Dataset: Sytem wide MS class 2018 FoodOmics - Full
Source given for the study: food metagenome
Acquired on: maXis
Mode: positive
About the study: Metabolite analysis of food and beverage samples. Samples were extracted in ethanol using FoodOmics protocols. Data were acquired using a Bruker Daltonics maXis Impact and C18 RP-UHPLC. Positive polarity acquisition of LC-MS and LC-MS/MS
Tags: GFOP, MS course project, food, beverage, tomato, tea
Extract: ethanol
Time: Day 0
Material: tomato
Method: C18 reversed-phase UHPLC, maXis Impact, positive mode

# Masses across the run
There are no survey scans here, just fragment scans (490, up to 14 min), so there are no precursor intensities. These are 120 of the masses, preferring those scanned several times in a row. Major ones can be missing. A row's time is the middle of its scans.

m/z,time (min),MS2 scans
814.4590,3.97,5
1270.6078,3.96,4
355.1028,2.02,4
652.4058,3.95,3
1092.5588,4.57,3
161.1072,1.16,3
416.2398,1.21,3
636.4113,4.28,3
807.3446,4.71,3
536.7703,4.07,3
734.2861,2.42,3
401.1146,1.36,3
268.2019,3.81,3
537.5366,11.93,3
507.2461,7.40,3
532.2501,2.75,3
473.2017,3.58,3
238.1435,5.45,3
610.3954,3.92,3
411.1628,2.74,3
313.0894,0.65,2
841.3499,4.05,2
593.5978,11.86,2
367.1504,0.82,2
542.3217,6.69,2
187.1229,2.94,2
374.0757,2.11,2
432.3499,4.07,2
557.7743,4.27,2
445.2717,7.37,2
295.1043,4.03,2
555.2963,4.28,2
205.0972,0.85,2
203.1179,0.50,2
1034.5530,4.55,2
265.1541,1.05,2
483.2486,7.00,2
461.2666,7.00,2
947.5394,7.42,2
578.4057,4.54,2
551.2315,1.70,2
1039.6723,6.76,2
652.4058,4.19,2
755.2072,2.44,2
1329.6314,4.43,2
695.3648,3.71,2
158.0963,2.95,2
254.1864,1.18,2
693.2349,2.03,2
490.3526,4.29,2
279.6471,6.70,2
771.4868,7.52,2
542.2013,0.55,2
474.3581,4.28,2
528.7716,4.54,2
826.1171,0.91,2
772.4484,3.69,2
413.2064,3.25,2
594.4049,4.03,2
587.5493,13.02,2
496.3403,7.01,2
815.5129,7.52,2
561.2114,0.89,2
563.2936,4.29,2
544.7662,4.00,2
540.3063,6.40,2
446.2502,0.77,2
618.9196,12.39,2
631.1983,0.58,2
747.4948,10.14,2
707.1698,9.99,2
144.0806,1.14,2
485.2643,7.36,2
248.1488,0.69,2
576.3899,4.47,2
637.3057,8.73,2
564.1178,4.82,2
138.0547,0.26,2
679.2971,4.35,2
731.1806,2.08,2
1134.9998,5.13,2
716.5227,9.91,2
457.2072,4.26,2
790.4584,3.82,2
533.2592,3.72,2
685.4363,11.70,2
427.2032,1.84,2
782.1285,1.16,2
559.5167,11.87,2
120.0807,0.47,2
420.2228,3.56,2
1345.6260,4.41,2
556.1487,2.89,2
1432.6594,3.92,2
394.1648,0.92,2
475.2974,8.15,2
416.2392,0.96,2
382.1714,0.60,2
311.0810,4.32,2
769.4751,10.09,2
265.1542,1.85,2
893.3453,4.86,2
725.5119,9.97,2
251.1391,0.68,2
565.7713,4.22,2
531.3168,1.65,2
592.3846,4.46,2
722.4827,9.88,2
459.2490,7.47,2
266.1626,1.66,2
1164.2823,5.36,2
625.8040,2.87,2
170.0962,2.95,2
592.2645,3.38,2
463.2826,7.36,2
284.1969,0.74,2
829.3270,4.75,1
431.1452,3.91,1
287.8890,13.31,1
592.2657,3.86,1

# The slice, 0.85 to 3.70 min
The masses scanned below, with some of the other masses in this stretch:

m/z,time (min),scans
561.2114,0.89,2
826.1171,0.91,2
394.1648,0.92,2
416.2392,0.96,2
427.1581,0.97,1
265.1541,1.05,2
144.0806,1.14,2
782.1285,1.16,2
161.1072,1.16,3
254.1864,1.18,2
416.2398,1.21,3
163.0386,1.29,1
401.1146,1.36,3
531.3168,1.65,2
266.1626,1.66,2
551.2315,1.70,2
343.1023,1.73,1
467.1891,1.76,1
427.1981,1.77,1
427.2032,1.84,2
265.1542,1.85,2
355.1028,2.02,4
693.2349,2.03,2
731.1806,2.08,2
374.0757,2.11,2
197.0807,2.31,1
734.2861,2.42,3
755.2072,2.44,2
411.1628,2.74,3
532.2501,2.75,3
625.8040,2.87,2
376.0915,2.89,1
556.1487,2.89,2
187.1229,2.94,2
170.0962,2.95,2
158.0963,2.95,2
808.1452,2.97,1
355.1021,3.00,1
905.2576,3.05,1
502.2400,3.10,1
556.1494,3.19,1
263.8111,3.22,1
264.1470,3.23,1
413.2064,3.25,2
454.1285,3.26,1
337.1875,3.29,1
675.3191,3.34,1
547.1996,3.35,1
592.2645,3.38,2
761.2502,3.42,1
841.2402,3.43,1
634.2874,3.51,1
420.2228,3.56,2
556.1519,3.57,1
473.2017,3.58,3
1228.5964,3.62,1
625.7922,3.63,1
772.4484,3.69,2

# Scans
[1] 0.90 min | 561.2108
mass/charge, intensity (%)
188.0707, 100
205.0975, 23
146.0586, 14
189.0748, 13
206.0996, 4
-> C26H26FN10O4+ fits the precursor's mass; [M+H]+ of C26H25FN10O4. Structure not assigned.

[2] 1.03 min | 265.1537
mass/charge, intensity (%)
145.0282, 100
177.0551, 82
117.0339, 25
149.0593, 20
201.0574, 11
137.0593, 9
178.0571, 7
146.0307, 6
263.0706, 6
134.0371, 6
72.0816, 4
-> Feruloylputrescine, COc1cc(C=CC(=O)NCCCCN)ccc1O or a close isomer (C14H20N2O3, [M+H]+). Class: Cinnamic acids and derivatives.
Peak formulas, by exact mass:
- 72.0816: C4H10N+
- 117.0339: C8H5O+
- 137.0593: C8H9O2+
- 145.0282: C9H5O2+
- 149.0593: C9H9O2+
- 177.0551: C10H9O3+
Ranked candidates for C14H20N2O3 [M+H]+:
- 47% Feruloylputrescine, COc1cc(C=CC(=O)NCCCCN)ccc1O
- 53% something else

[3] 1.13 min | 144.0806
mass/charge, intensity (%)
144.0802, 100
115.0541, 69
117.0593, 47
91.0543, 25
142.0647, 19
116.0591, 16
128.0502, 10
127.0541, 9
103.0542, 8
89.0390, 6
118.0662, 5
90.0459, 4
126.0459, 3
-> Ion formula C10H10N+; adduct and structure open. Class: Indoles and derivatives.
Peak formulas, by exact mass:
- 89.0390: C7H5+
- 91.0543: C7H7+
- 103.0542: C8H7+
- 115.0541: C9H7+
- 127.0541: C10H7+
- 128.0502: C9H6N+
- 144.0802: precursor

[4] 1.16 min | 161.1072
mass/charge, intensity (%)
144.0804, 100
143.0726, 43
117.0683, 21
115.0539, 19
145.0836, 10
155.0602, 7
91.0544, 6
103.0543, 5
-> Likely Tryptamine, NCCc1c[nH]c2ccccc12 (C10H12N2, [M+H]+). Class: Indoles and derivatives.
Peak formulas, by exact mass:
- 91.0544: C7H7+
- 103.0543: C8H7+
- 115.0539: C9H7+
- 143.0726: C10H9N+•
- 144.0804: C10H10N+
Ranked candidates for C10H12N2 [M+H]+:
- 83% Tryptamine, NCCc1c[nH]c2ccccc12
- 17% something else

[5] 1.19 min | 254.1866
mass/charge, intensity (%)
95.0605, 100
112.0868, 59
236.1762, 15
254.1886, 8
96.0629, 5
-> Ion formula C13H24N3O2+; adduct and structure open. Class: Fatty Acyls.
Peak formulas, by exact mass:
- 95.0605: C5H7N2+
- 112.0868: C5H10N3+
- 236.1762: C13H22N3O+
- 254.1886: precursor

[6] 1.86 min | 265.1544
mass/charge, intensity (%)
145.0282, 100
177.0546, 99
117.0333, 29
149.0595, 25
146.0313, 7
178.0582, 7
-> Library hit: Feruloylputrescine; C14H20N2O3; [M+H]+; COc1cc(C=CC(=O)NCCCCN)ccc1O. (Phenylpropanoids and polyketides > Cinnamic acids and derivatives).
Peak formulas, by exact mass:
- 117.0333: C8H5O+
- 145.0282: C9H5O2+
- 149.0595: C9H9O2+
- 177.0546: C10H9O3+ feruloyl acylium

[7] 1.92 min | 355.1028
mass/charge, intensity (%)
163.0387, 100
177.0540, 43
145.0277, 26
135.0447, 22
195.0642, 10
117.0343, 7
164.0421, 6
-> [M+H]+ of C16H18O9. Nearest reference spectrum Chlorogenic Acid, O(C(=O)C=Cc1ccc(O)c(O)c1)C1CC(O)(C(=O)O)CC(O)C1O; the fit is partial, so an isomer is as likely. The isomer Cryptochlorogenic acid (O=C(C=Cc1ccc(O)c(O)c1)OC1C(O)CC(O)(C(=O)O)CC1O) fits about as well. (Organic oxygen compounds > Organooxygen compounds).
Peak formulas, by exact mass:
- 117.0343: C8H5O+
- 135.0447: C8H7O2+
- 145.0277: C9H5O2+
- 163.0387: C9H7O3+

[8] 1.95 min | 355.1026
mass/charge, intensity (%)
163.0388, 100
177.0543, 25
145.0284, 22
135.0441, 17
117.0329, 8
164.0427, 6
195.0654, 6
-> C16H18O9, seen as [M+H]+. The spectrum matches Chlorogenic Acid, O=C(C=Cc1ccc(O)c(O)c1)OC1CC(O)(C(=O)O)CC(O)C1O (MSI level 2). The isomer Cryptochlorogenic acid (O=C(C=Cc1ccc(O)c(O)c1)OC1C(O)CC(O)(C(=O)O)CC1O) fits about as well. (Organooxygen compounds).
Peak formulas, by exact mass:
- 117.0329: C8H5O+
- 135.0441: C8H7O2+
- 145.0284: C9H5O2+
- 163.0388: C9H7O3+

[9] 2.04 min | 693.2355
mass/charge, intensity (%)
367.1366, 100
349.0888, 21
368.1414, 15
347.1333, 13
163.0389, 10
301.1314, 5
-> Ion C31H42NaO16+, likely [M+Na]+ of C31H42O16; structure open.
Peak formulas, by exact mass:
- 163.0389: C9H7O3+
- 347.1333: C15H23O9+
- 349.0888: C15H18NaO8+

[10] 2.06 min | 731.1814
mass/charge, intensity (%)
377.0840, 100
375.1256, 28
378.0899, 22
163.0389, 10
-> Elutes with scan 8, and the two masses fit one molecule, C16H18O9, as [M+H]+ there and [2M+Na]+ here. That would make the ion C32H36NaO18+.
Peak formulas, by exact mass:
- 163.0389: C9H7O3+
- 375.1256: C14H24NaO10+
- 377.0840: C16H18NaO9+

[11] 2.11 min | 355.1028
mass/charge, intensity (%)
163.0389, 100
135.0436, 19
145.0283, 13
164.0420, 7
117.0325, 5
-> Putatively Chlorogenic Acid (C16H18O9, [M+H]+): C(=Cc1ccc(O)c(O)c1)C(=O)OC1CC(O)(C(=O)O)CC(O)C1O The isomer Cryptochlorogenic acid (O=C(C=Cc1ccc(O)c(O)c1)OC1C(O)CC(O)(C(=O)O)CC1O) fits about as well. Class: Organic oxygen compounds / Organooxygen compounds.
Peak formulas, by exact mass:
- 117.0325: C8H5O+
- 135.0436: C8H7O2+
- 145.0283: C9H5O2+
- 163.0389: C9H7O3+

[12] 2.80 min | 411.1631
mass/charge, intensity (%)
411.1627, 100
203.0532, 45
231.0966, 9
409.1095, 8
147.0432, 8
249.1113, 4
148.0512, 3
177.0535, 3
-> Ion C18H28NaO9+, likely [M+Na]+ of C18H28O9; structure open.
Peak formulas, by exact mass:
- 147.0432: C9H7O2+
- 177.0535: C10H9O3+
- 203.0532: C6H12NaO6+
- 249.1113: C14H17O4+
- 411.1627: precursor
Ranked candidates for C18H28O9 [M+Na]+:
- 10% beta-Glucopyranosyl-11-hydroxyjasmonic acid, CC(C=CCC1C(=O)CCC1CC(=O)O)OC1OC(CO)C(O)C(O)C1O
- 8% CC=CC(CC1C(=O)CCC1CC(=O)O)OC1OC(CO)C(O)C(O)C1O
- 82% something else

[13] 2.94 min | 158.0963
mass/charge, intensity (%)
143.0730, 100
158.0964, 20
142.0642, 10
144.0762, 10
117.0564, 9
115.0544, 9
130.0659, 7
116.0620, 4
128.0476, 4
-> Ion formula C11H12N+; adduct and structure open. Possibly formed in the source.
Peak formulas, by exact mass:
- 115.0544: C9H7+
- 130.0659: C9H8N+
- 142.0642: C10H8N+
- 143.0730: C10H9N+•
- 158.0964: precursor

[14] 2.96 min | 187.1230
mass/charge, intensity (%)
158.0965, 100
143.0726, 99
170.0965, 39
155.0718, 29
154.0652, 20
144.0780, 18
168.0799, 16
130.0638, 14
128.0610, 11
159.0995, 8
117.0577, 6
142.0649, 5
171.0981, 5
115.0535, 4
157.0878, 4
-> [M+H]+ of C12H14N2; best candidate, uncertain: Tetrahydroharman, CC1NCCc2c1[nH]c1ccccc21.
Peak formulas, by exact mass:
- 115.0535: C9H7+
- 128.0610: C10H8+•
- 142.0649: C10H8N+
- 143.0726: C10H9N+•
- 155.0718: C11H9N+•
- 158.0965: C11H12N+
- 170.0965: C12H12N+
Ranked candidates for C12H14N2 [M+H]+:
- 63% Tetrahydroharman, CC1NCCc2c1[nH]c1ccccc21
- 6% 1-methyl-2,3,4,5-tetrahydro-1H-pyrido[4,3-b]indole, CC1NCCc2[nH]c3ccccc3c21
- 31% something else

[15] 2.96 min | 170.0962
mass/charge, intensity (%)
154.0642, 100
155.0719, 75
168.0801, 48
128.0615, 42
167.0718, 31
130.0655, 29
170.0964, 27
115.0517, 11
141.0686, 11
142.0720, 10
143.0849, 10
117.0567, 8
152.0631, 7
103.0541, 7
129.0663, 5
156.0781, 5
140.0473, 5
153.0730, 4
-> Elutes with scan 14, and the two masses fit one molecule, C12H14N2, as [M+H]+ there and [M+H-NH3]+ here. So this ion is probably C12H12N+.
Peak formulas, by exact mass:
- 103.0541: C8H7+
- 128.0615: C10H8+•
- 130.0655: C9H8N+
- 143.0849: C11H11+
- 154.0642: C11H8N+
- 155.0719: C11H9N+•
- 170.0964: precursor

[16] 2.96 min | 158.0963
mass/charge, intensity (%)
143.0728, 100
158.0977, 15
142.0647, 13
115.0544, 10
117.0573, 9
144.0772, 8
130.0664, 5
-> Ion formula C11H12N+; adduct and structure open. Possibly formed in the source.
Peak formulas, by exact mass:
- 115.0544: C9H7+
- 142.0647: C10H8N+
- 143.0728: C10H9N+•
- 158.0977: precursor

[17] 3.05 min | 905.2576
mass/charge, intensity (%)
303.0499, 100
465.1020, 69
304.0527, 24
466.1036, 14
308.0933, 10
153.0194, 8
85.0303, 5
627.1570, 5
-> Ion C38H49O25+, likely [M+H]+ of C38H48O25; structure open. Class: Flavonoids.
Peak formulas, by exact mass:
- 303.0499: C15H11O7+
- 465.1020: C21H21O12+
- 627.1570: C27H31O17+

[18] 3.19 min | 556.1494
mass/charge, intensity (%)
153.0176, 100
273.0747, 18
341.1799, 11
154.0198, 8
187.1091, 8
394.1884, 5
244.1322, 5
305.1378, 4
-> Best ion formula, uncertain: C24H30NO12S+.
Peak formulas, by exact mass:
- 153.0176: C7H5O4+
- 244.1322: C15H18NO2+
- 273.0747: C15H13O5+
- 305.1378: C17H21O5+
Ranked candidates for C24H29NO12S [M+H]+:
- 11% NC(CSC(CC(=O)c1c(O)cc(OC2OC(CO)C(O)C(O)C2O)cc1O)c1ccc(O)cc1)C(=O)O (in silico)
- 89% something else

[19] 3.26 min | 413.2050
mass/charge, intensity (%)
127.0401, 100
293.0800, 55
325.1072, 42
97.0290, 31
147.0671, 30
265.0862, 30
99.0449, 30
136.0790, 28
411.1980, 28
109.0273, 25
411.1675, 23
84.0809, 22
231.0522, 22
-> Best ion formula, uncertain: C23H29N2O5+. This scan alone may not settle the call.

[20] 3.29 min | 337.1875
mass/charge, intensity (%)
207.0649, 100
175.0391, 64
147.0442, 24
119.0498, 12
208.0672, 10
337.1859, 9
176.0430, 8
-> Sinapoylagmatine, COc1cc(C=CC(=O)NCCCCN=C(N)N)cc(OC)c1O or a close isomer (C16H24N4O4, [M+H]+). Class: Cinnamic acids and derivatives.
Peak formulas, by exact mass:
- 119.0498: C8H7O+
- 147.0442: C9H7O2+
- 175.0391: C10H7O3+
- 207.0649: C11H11O4+
- 337.1859: precursor
Ranked candidates for C16H24N4O4 [M+H]+:
- 44% Sinapoylagmatine, COc1cc(C=CC(=O)NCCCCN=C(N)N)cc(OC)c1O
- 56% something else

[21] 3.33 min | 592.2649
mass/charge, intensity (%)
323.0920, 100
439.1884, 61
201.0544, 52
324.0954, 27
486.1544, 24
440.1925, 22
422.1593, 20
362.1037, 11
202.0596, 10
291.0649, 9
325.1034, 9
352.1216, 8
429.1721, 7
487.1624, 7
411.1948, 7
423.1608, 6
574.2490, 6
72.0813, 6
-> Best ion formula, uncertain: C32H38N3O8+.
Peak formulas, by exact mass:
- 72.0813: C4H10N+
- 201.0544: C12H9O3+
- 291.0649: C18H11O4+
- 323.0920: C19H15O5+
- 325.1034: C14H17N2O7+
- 411.1948: C28H27O3+
- 422.1593: C24H24NO6+

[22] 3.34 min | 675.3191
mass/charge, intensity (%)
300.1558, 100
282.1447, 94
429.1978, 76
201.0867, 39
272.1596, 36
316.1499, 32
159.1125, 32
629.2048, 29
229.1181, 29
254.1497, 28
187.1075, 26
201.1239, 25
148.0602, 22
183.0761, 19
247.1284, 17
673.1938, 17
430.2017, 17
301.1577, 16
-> Ion C28H47N6O13+, likely [M+H]+ of C28H46N6O13; structure open. Class: Carboxylic acids and derivatives.
Peak formulas, by exact mass:
- 148.0602: C5H10NO4+
- 159.1125: C7H15N2O2+
- 183.0761: C8H11N2O3+
- 187.1075: C8H15N2O3+
- 201.0867: C8H13N2O4+
- 201.1239: C9H17N2O3+
- 229.1181: C10H17N2O4+
- 247.1284: C10H19N2O5+
- 254.1497: C12H20N3O3+
- 272.1596: C12H22N3O4+
- 282.1447: C13H20N3O4+
- 300.1558: C13H22N3O5+
- 316.1499: C13H22N3O6+
Ranked candidates for C28H46N6O13 [M+H]+:
- 15% CC(=O)NC(C)C(=O)NC(CO)C(=O)NC(C(=O)NC(CCC(=O)O)C(=O)NC(C(=O)NC(CCC(=O)O)C(=O)O)C(C)C)C(C)C (in silico)
- 85% something else

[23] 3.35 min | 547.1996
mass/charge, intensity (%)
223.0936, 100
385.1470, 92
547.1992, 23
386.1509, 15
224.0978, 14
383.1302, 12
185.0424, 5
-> Ion C22H36NaO14+, likely [M+Na]+ of C22H36O14; structure open.
Peak formulas, by exact mass:
- 185.0424: C6H10NaO5+
- 223.0936: C10H16NaO4+
- 383.1302: C16H24NaO9+
- 385.1470: C16H26NaO9+
- 547.1992: precursor

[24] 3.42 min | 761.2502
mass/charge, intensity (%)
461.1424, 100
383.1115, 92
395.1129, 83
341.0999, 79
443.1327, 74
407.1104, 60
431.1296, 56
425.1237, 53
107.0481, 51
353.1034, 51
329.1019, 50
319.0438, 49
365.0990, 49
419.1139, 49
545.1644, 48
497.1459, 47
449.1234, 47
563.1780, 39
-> Ion C33H45O20+, likely [M+H]+ of C33H44O20; structure open.
Peak formulas, by exact mass:
- 107.0481: C7H7O+
- 319.0438: C15H11O8+
- 329.1019: C18H17O6+
- 341.0999: C19H17O6+
- 383.1115: C21H19O7+
- 395.1129: C22H19O7+
- 407.1104: C23H19O7+
- 443.1327: C23H23O9+
- 461.1424: C23H25O10+

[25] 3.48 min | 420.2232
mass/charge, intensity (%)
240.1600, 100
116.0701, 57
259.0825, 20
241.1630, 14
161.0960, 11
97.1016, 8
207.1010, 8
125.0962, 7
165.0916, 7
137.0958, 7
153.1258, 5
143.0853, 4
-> Ion C19H34NO9+, likely [M+H]+ of C19H33NO9; structure open. Class: Fatty Acyls.
Peak formulas, by exact mass:
- 97.1016: C7H13+
- 116.0701: C5H10NO2+
- 125.0962: C8H13O+
- 137.0958: C9H13O+
- 143.0853: C11H11+
- 161.0960: C11H13O+
- 165.0916: C10H13O2+
- 207.1010: C12H15O3+
- 240.1600: C13H22NO3+

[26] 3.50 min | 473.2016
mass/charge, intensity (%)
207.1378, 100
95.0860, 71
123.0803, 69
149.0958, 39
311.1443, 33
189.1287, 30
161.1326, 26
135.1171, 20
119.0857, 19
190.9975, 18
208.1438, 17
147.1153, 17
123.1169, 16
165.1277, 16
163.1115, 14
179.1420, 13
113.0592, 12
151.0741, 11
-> Mass differences fit C12H20O10 to 149.0958. Small ions: 165.1277 C11H17O+, 163.1115 C11H15O+, 161.1326 C12H17+, 149.0958 C10H13O+, 135.1171 C10H15+, 123.1169 C9H15+, 123.0803 C8H11O+, 119.0857 C9H11+, 95.0860 C7H11+.

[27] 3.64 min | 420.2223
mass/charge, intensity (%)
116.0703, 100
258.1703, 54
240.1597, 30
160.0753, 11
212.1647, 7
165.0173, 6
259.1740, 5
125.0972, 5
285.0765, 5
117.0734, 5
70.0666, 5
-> Ion C19H34NO9+, likely [M+H]+ of C19H33NO9; structure open. Class: Fatty Acyls.
Peak formulas, by exact mass:
- 116.0703: C5H10NO2+
- 160.0753: C10H10NO+
- 165.0173: C8H5O4+
- 212.1647: C12H22NO2+
- 240.1597: C13H22NO3+
- 258.1703: C13H24NO4+

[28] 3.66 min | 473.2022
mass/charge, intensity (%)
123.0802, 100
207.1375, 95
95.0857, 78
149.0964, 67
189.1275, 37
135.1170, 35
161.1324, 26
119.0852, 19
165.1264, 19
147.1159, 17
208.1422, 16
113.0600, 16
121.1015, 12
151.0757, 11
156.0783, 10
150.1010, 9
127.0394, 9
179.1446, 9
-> Ion C22H33O11+, likely [M+H]+ of C22H32O11; structure open.
Peak formulas, by exact mass:
- 95.0857: C7H11+
- 113.0600: C6H9O2+
- 119.0852: C9H11+
- 121.1015: C9H13+
- 123.0802: C8H11O+
- 127.0394: C6H7O3+
- 135.1170: C10H15+
- 147.1159: C11H15+
- 149.0964: C10H13O+
- 151.0757: C9H11O2+
- 161.1324: C12H17+
- 165.1264: C11H17O+
- 189.1275: C13H17O+
- 207.1375: C13H19O2+

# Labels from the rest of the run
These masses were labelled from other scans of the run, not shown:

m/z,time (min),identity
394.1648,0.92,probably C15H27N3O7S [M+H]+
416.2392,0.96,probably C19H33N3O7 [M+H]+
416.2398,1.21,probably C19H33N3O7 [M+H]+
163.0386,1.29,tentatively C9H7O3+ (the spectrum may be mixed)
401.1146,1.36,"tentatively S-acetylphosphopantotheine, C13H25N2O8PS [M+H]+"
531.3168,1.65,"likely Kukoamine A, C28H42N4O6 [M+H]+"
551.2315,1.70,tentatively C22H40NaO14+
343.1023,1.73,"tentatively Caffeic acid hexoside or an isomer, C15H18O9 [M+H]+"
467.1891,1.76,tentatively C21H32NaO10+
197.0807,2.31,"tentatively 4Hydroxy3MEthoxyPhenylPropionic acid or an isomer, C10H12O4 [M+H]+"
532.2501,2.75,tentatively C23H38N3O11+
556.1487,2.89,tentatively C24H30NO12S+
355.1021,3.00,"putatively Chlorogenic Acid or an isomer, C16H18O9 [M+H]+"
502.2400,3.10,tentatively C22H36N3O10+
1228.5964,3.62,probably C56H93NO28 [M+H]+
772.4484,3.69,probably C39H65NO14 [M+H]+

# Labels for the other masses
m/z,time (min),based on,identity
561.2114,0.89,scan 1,probably C26H25FN10O4 [M+H]+
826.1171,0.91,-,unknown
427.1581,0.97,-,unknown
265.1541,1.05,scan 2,"Feruloylputrescine or an isomer, C14H20N2O3 [M+H]+"
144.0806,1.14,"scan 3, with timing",probably [M+H-NH3]+ of the molecule that gives 161.1072 (likely Tryptamine)
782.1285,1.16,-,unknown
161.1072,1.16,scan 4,"likely Tryptamine, C10H12N2 [M+H]+"
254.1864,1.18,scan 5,C13H24N3O2+
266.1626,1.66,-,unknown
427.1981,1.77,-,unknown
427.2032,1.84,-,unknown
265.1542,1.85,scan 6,"putatively Feruloylputrescine, C14H20N2O3 [M+H]+"
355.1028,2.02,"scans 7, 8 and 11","putatively Chlorogenic Acid or an isomer, C16H18O9 [M+H]+"
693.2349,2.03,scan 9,probably C31H42O16 [M+Na]+
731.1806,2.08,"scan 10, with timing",probably [2M+Na]+ of the molecule that gives 355.1028 (putatively Chlorogenic Acid or an isomer)
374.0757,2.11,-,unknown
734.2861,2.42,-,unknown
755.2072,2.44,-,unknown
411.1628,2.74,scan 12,probably C18H28O9 [M+Na]+
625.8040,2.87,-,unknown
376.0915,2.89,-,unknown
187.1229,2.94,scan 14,"tentatively Tetrahydroharman, C12H14N2 [M+H]+"
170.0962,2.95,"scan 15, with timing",probably [M+H-NH3]+ of the molecule that gives 187.1229 (tentatively Tetrahydroharman)
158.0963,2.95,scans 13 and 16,C11H12N+
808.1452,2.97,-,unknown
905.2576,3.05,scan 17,probably C38H48O25 [M+H]+
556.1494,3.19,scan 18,tentatively C24H30NO12S+
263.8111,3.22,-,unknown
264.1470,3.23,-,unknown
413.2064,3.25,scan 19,tentatively C23H29N2O5+
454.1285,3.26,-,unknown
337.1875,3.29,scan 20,"Sinapoylagmatine or an isomer, C16H24N4O4 [M+H]+"
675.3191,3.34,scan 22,probably C28H46N6O13 [M+H]+
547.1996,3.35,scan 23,probably C22H36O14 [M+Na]+
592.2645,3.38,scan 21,tentatively C32H38N3O8+
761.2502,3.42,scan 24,probably C33H44O20 [M+H]+
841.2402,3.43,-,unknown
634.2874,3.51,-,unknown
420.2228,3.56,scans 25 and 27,probably C19H33NO9 [M+H]+
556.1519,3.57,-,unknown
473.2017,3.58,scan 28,probably C22H32O11 [M+H]+
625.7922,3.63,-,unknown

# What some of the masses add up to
- At 1.16 min, 2 masses probably come from one molecule, likely Tryptamine (C10H12N2): 161.1072 [M+H]+ and 144.0806 [M+H-NH3]+.
- At 2.02 min, 2 masses probably come from one molecule, putatively Chlorogenic Acid or an isomer (C16H18O9): 355.1028 [M+H]+ and 731.1806 [2M+Na]+.
- At 2.94 min, 2 masses probably come from one molecule, tentatively Tetrahydroharman (C12H14N2): 187.1229 [M+H]+ and 170.0962 [M+H-NH3]+.